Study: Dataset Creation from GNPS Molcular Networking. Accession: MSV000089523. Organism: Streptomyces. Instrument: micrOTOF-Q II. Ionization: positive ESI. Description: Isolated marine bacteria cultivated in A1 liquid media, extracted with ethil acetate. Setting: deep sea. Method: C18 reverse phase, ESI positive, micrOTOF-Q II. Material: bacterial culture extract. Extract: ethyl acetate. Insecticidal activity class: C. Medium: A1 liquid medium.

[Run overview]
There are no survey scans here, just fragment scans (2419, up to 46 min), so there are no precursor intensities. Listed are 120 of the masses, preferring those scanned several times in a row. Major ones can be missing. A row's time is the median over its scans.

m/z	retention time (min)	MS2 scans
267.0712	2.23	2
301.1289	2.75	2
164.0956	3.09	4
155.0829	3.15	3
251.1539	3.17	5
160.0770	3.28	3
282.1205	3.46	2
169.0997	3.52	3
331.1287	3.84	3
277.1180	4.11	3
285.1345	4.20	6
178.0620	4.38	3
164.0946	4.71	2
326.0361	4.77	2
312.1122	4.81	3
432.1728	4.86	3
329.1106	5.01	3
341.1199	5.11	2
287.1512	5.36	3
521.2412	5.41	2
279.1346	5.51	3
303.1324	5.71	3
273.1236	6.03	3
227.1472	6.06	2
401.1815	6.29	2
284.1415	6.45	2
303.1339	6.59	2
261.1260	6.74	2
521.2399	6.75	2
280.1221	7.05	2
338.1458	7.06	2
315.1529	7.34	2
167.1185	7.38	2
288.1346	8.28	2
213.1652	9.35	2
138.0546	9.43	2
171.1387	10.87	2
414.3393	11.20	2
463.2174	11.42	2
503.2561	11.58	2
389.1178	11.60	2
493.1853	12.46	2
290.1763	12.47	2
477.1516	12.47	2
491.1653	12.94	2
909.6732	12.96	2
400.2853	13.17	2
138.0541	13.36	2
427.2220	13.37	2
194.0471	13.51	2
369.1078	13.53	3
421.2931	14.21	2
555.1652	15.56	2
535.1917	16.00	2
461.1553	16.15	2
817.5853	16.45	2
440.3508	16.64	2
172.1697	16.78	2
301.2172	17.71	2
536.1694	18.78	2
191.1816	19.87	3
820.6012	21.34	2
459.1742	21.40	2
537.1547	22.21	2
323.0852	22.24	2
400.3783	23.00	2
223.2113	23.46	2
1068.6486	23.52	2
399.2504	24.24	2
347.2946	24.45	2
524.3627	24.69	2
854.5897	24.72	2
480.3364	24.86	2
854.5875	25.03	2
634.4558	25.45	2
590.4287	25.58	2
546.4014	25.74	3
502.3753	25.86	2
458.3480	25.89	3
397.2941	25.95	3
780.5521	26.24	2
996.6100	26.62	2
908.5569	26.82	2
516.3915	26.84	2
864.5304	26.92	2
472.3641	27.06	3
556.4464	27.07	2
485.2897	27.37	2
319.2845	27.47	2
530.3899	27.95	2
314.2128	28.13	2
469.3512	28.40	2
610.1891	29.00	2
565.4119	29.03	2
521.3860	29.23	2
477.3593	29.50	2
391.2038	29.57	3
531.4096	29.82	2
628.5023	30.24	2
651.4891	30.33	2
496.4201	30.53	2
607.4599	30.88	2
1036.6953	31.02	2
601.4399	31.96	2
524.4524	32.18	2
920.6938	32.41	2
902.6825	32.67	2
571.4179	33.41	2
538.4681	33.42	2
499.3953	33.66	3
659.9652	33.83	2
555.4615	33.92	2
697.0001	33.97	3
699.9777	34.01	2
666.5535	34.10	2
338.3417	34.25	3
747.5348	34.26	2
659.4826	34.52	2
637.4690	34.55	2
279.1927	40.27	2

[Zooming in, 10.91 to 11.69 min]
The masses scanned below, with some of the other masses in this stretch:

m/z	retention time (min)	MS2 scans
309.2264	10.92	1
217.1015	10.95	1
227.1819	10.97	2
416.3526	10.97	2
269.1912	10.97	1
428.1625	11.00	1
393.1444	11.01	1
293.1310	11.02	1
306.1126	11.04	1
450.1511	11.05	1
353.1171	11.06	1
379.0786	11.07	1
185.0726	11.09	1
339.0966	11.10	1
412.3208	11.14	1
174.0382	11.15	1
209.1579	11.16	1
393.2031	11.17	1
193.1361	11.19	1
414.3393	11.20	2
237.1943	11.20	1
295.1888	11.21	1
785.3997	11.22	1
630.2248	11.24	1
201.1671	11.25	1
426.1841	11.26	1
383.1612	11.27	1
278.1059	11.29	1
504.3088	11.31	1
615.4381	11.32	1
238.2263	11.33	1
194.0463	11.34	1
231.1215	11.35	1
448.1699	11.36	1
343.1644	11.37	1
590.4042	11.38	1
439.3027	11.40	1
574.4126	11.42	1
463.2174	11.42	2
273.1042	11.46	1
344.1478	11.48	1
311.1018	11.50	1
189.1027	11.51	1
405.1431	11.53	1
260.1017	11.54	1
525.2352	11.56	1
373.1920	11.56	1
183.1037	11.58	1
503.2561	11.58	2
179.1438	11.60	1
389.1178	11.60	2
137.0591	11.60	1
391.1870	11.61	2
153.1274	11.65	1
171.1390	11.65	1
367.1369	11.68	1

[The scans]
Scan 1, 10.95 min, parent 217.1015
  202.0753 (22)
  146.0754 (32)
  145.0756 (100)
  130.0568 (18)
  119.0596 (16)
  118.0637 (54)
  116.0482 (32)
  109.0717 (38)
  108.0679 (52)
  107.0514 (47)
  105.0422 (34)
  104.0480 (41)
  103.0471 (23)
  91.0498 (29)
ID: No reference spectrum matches. Formula candidates: C9H17N2O2S+, score 0.21.

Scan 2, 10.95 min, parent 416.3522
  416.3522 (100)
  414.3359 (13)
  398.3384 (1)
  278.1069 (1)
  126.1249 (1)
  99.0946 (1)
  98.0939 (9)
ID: Composition C27H46NO2+; not identified further.

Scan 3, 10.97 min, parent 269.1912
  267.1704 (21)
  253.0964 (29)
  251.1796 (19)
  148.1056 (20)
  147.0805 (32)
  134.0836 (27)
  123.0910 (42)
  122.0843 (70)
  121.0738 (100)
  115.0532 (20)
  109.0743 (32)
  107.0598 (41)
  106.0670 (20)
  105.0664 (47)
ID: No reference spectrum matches. No confident formula. Neutral losses: H2O to 251.1796. Low-mass fragments fit 148.1056 C5H14N3O2+.

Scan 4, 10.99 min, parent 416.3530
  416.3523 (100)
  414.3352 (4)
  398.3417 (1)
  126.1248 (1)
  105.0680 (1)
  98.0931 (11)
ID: Composition C27H46NO2+; not identified further.

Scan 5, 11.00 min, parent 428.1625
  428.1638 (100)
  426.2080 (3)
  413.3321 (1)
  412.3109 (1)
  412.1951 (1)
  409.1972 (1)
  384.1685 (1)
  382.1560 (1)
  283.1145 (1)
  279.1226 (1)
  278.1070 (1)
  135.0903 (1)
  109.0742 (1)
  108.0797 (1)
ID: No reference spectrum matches. No confident formula. Neutral losses: CO2 to 384.1685, CH2O2 to 382.1560.

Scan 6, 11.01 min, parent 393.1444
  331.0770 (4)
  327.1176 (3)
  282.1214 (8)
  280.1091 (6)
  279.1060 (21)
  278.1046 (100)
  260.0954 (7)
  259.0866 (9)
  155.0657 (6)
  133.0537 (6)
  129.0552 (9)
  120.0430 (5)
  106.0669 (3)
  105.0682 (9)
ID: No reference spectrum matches. Formula candidates: C20H20F3N2O3+, score 0.19.

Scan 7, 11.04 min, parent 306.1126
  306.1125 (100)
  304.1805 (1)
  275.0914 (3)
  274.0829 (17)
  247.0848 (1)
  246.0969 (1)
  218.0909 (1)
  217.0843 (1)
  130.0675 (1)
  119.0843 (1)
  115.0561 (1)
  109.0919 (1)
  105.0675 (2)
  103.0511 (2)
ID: Best ion formula, uncertain: C19H16NO3+.
Annotated peaks: 105.0675 C8H9+; 119.0843 C9H11+; 217.0843 C13H13O3+ (loss of C6H3N); 274.0829 C18H12NO2+ (loss of CH4O); 306.1125 C19H16NO3+ (precursor)

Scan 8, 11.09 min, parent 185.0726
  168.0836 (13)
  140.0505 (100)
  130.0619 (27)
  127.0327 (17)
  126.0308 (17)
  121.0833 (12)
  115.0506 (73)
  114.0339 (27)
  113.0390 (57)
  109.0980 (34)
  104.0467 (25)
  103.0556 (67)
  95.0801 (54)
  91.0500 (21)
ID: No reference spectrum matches. No confident formula. Neutral losses: CH3NO to 140.0505.

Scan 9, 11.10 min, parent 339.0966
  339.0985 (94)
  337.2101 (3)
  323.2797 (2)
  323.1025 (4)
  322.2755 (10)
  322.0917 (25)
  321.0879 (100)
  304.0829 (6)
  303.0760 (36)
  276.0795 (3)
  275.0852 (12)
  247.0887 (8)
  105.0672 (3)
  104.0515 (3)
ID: Ion C18H15N2O5+, likely [M+H]+ of C18H14N2O5; structure open.
Candidates for C18H14N2O5 [M+H]+, with the chance of each: pyrazolofluostatin C, CC1c2n[nH]c3c(O)c4c(c(c23)C(O)C1O)C(=O)c1cccc(O)c1-4: 0.12; not listed: 0.88
Annotated peaks: 303.0760 C18H11N2O3+ (loss of 2 H2O); 321.0879 C18H13N2O4+ (loss of H2O); 339.0985 C18H15N2O5+ (precursor)

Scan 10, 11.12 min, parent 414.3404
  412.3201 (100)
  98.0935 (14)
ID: Composition C27H44NO2+; not identified further.

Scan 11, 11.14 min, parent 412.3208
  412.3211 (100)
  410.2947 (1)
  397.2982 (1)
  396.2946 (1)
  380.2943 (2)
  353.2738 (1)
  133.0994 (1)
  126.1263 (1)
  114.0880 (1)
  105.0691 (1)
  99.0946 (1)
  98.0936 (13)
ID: Composition C27H42NO2+; not identified further.

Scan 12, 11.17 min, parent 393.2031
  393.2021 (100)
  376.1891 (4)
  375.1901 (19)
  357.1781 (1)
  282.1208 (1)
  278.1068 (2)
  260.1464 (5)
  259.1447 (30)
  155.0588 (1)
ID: Ion C20H29N2O6+, likely [M+H]+ of C20H28N2O6; structure open.
Candidates for C20H28N2O6 [M+H]+, with the chance of each: Hunanamycin A, Cc1cc2c3c(c1C)C(C)(C)CCn3c(=O)c(=O)n2CC(O)C(O)C(O)CO: 0.49; Cc1cc2nc(OCC(O)C(O)C(O)CO)c(=O)n3c2c(c1C)C(C)(C)CC3: 0.17; not listed: 0.34
Annotated peaks: 259.1447 C15H19N2O2+; 375.1901 C20H27N2O5+ (loss of H2O); 393.2021 C20H29N2O6+ (precursor)

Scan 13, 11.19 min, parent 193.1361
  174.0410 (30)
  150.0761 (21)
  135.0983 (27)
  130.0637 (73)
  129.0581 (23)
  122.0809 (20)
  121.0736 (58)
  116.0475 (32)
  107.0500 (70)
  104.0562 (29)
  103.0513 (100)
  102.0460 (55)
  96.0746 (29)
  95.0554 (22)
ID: Best ion formula, uncertain: C11H17N2O+. This spectrum alone may not be enough to confirm it.

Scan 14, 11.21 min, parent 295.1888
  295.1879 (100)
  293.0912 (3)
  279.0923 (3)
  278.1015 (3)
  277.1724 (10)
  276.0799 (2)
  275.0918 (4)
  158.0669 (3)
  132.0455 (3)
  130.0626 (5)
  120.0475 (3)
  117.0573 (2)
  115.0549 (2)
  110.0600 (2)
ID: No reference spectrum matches. No confident formula.

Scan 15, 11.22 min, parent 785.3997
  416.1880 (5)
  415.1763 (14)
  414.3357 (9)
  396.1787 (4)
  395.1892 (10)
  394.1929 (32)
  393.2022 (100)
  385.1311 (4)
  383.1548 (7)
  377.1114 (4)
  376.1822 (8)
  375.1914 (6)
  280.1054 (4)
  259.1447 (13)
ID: Comes out with scan 12, and together they fit one molecule, C20H28N2O6, as [M+H]+ there and [2M+H]+ here. That would make the ion C40H57N4O12+.
Annotated peaks: 280.1054 C16H14N3O2+; 414.3357 C27H44NO2+

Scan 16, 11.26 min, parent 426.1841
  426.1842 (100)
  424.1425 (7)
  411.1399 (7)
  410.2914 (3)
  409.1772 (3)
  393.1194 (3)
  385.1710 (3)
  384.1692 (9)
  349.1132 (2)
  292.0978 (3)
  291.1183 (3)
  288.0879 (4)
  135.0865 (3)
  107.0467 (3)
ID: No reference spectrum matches. No confident formula. Neutral losses: C2H2O to 384.1692.

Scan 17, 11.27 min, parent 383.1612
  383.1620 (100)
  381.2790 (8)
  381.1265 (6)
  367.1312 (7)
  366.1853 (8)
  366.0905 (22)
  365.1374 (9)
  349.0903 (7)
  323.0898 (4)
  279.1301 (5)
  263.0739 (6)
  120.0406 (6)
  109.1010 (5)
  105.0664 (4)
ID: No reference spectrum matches. No confident formula.

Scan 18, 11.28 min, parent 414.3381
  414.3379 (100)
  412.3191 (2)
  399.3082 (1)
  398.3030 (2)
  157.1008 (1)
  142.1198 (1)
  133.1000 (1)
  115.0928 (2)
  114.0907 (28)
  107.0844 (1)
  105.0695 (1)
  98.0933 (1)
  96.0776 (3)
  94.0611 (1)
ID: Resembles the [M+H]+ spectrum of Solanidine (CC1CCC2C(C)C3C(CC4C5CC=C6CC(O)CCC6(C)C5CCC43C)N2C1, m/z 398.3417); the precursor differs by +O. Likely C27H43NO2, observed as [M+H]+. Treat the relationship as a lead only.
Annotated peaks: 105.0695 C8H9+; 107.0844 C8H11+; 114.0907 C6H12NO+; 133.1000 C10H13+; 157.1008 C12H13+; 398.3030 C26H40NO2+ (loss of CH4); 414.3379 C27H44NO2+ (precursor)

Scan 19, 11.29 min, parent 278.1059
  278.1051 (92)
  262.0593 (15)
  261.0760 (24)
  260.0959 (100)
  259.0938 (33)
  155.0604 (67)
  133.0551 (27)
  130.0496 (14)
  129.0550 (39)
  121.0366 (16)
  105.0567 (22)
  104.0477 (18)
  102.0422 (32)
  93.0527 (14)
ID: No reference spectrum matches. No confident formula. Neutral losses: NH3 to 261.0760, H2O to 260.0959. Low-mass fragments fit 93.0527 C3H9O3+.

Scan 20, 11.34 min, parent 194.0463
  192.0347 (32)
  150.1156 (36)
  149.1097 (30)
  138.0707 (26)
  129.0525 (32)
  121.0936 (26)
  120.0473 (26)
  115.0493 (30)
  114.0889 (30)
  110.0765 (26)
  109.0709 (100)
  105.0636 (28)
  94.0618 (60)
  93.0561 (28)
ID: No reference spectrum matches. No confident formula. Neutral losses: SO3 to 114.0889.

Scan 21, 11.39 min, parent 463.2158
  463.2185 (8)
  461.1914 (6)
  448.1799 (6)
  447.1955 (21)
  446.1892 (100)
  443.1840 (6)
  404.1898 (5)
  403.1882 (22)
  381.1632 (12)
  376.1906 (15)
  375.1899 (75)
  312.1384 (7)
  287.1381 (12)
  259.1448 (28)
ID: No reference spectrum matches. Formula candidates: C22H31N4O7+, score 0.22; C28H32ClN2O2+, score 0.21. Neutral losses: NH3 to 446.1892.

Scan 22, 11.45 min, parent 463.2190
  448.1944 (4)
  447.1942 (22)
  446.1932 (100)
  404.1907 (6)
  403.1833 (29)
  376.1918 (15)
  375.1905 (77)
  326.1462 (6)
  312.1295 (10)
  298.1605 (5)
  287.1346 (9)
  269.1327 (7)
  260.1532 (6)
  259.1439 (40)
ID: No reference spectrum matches. Formula candidates: C22H31N4O7+, score 0.62; C25H32N2NaO5+, score 0.09. Under C22H31N4O7+: peaks explained: 446.1932 C22H28N3O7+, 403.1833 C21H27N2O6+, 375.1905 C20H27N2O5+, 326.1462 C18H20N3O3+. Neutral losses: NH3 to 446.1932.

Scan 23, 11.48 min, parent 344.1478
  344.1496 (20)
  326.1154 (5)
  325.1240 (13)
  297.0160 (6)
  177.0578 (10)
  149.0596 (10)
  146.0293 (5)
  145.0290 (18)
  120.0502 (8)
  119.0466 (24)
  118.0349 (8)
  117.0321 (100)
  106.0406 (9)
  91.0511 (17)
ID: Ion C19H22NO5+, likely [M+H]+ of C19H21NO5; structure open. This scan alone may not settle the call.
Candidates for C19H21NO5 [M+H]+, with the chance of each: COc1cc(C=CC(=O)NCC(OC)c2ccc(O)cc2)ccc1O: 0.07; n-feruloyl-3-methoxytyramine, COc1cc(C=CC(=O)NCCc2ccc(O)c(OC)c2)ccc1O: 0.05; COc1cc(C=CC(=O)NCCc2ccc(O)c(CO)c2)ccc1O: 0.04; not listed: 0.84
Annotated peaks: 117.0321 C8H5O+; 145.0290 C9H5O2+; 149.0596 C9H9O2+; 344.1496 C19H22NO5+ (precursor)

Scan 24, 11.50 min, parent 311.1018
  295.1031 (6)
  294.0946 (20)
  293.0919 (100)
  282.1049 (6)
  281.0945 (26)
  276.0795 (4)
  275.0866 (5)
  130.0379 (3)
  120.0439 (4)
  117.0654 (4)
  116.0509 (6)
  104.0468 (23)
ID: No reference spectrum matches. No confident formula. Neutral losses: H2O to 293.0919.

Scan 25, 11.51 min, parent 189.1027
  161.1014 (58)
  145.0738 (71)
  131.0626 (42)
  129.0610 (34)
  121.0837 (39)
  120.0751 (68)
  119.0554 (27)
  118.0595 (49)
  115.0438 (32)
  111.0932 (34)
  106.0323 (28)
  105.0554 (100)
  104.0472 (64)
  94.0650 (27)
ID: Ion C11H13N2O+, likely [M+H]+ of C11H12N2O; structure open. Some main peaks are unassigned, so the spectrum may be mixed.

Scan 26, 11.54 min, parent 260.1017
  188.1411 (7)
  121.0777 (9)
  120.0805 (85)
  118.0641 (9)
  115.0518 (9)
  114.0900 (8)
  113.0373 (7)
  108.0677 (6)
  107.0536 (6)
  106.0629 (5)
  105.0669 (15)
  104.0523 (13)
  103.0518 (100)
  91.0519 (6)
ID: Best ion formula, uncertain: C11H15N3NaO3+.
Annotated peaks: 114.0900 C6H12NO+; 118.0641 C8H8N+; 120.0805 C8H10N+

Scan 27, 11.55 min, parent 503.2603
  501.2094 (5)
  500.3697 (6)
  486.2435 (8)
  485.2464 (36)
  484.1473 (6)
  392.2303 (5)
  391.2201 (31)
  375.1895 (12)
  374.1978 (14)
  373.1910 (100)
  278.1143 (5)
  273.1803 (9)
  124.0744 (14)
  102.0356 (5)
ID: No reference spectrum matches. Formula candidates: C30H35N2O5+, score 0.17. Neutral losses: H2O to 485.2464.

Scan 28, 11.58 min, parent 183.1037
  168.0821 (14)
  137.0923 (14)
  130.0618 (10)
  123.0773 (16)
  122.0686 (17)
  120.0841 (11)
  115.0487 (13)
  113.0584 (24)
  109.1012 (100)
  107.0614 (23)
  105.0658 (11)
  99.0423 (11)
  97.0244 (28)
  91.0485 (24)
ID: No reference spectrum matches. Formula candidates: C10H15O3+, score 0.10. Neutral losses: C2H2O3 to 109.1012. Low-mass fragments fit 109.1012 C8H13+.

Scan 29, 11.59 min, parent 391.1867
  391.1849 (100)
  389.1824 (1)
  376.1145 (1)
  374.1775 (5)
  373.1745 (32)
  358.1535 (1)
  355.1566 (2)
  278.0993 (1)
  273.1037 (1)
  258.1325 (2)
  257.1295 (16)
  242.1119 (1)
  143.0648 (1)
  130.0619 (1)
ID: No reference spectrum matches. Formula candidates: C20H27N2O6+, score 0.73. Top candidate: [M+H]+ of C20H26N2O6. Under C20H27N2O6+: fragments: 373.1745 C20H25N2O5+, 257.1295 C15H17N2O2+. Neutral losses: H2O to 373.1745.

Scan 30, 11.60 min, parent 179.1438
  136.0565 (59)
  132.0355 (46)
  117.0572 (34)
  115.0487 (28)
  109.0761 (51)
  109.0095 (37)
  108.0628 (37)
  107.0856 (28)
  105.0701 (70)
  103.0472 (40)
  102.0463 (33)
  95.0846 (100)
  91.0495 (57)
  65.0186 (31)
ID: Best ion formula, uncertain: C12H19O+. Some main peaks are unassigned, so the spectrum may be mixed.

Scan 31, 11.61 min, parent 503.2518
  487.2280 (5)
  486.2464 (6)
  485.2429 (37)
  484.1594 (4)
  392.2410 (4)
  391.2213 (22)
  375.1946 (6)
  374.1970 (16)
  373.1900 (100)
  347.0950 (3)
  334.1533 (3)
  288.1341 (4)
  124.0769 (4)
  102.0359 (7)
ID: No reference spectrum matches. Formula candidates: C25H35N4O7+, score 0.10.

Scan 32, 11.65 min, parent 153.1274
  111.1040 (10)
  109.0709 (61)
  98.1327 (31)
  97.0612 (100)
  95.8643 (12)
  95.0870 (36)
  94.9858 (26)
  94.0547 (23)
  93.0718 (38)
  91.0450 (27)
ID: Ion C10H17O+, likely [M+H]+ of C10H16O; structure open. Some main peaks are unassigned, so the spectrum may be mixed.

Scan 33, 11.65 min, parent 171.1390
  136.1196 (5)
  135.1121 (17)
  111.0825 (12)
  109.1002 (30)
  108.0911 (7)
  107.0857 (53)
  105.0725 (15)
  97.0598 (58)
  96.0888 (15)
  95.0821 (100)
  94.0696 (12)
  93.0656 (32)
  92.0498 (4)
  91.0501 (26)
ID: Best ion formula, uncertain: C10H19O2+. This ion alone may not settle the call. Some main peaks are unassigned, so the spectrum may be mixed.

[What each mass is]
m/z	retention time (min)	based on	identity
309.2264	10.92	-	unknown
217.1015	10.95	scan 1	unknown
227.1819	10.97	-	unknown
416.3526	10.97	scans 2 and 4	probably C27H46NO2+
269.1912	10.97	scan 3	unknown
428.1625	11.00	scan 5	unknown
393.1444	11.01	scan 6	unknown
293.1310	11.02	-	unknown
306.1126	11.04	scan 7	tentatively C19H16NO3+
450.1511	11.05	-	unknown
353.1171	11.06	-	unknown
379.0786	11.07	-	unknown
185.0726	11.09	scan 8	unknown
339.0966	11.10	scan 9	probably C18H14N2O5 [M+H]+
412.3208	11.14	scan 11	probably C27H42NO2+
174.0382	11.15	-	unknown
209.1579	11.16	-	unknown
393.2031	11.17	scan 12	probably C20H28N2O6 [M+H]+
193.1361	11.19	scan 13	tentatively C11H17N2O+
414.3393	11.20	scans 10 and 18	probably C27H43NO2 [M+H]+
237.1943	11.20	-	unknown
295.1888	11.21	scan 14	unknown
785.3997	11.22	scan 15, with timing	probably [2M+H]+ of the molecule that gives 393.2031 (C20H28N2O6)
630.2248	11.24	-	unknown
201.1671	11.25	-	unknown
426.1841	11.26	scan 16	unknown
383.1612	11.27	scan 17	unknown
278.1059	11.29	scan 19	unknown
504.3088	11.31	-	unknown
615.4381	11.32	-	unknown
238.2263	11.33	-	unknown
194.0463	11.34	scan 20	unknown
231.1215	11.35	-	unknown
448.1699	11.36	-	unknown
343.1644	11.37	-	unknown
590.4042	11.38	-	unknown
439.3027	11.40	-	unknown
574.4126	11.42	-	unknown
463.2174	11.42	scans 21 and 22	unknown
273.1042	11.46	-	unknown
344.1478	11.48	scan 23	probably C19H21NO5 [M+H]+
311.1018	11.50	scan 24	unknown
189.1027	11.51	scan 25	probably C11H12N2O [M+H]+ (the spectrum may be mixed)
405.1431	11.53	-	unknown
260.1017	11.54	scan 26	tentatively C11H15N3NaO3+
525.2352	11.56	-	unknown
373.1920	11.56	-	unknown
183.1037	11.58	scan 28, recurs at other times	unknown (perhaps background, or a peak's tail)
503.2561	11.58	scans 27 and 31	unknown
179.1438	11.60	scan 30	tentatively C12H19O+ (the spectrum may be mixed)
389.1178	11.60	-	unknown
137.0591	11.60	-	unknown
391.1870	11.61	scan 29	unknown
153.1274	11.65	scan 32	probably C10H16O [M+H]+ (the spectrum may be mixed)
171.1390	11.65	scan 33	tentatively C10H19O2+ (the spectrum may be mixed)
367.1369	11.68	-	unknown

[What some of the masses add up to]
- At 11.17 min, 2 masses probably come from one molecule, C20H28N2O6: 393.2031 [M+H]+ and 785.3997 [2M+H]+.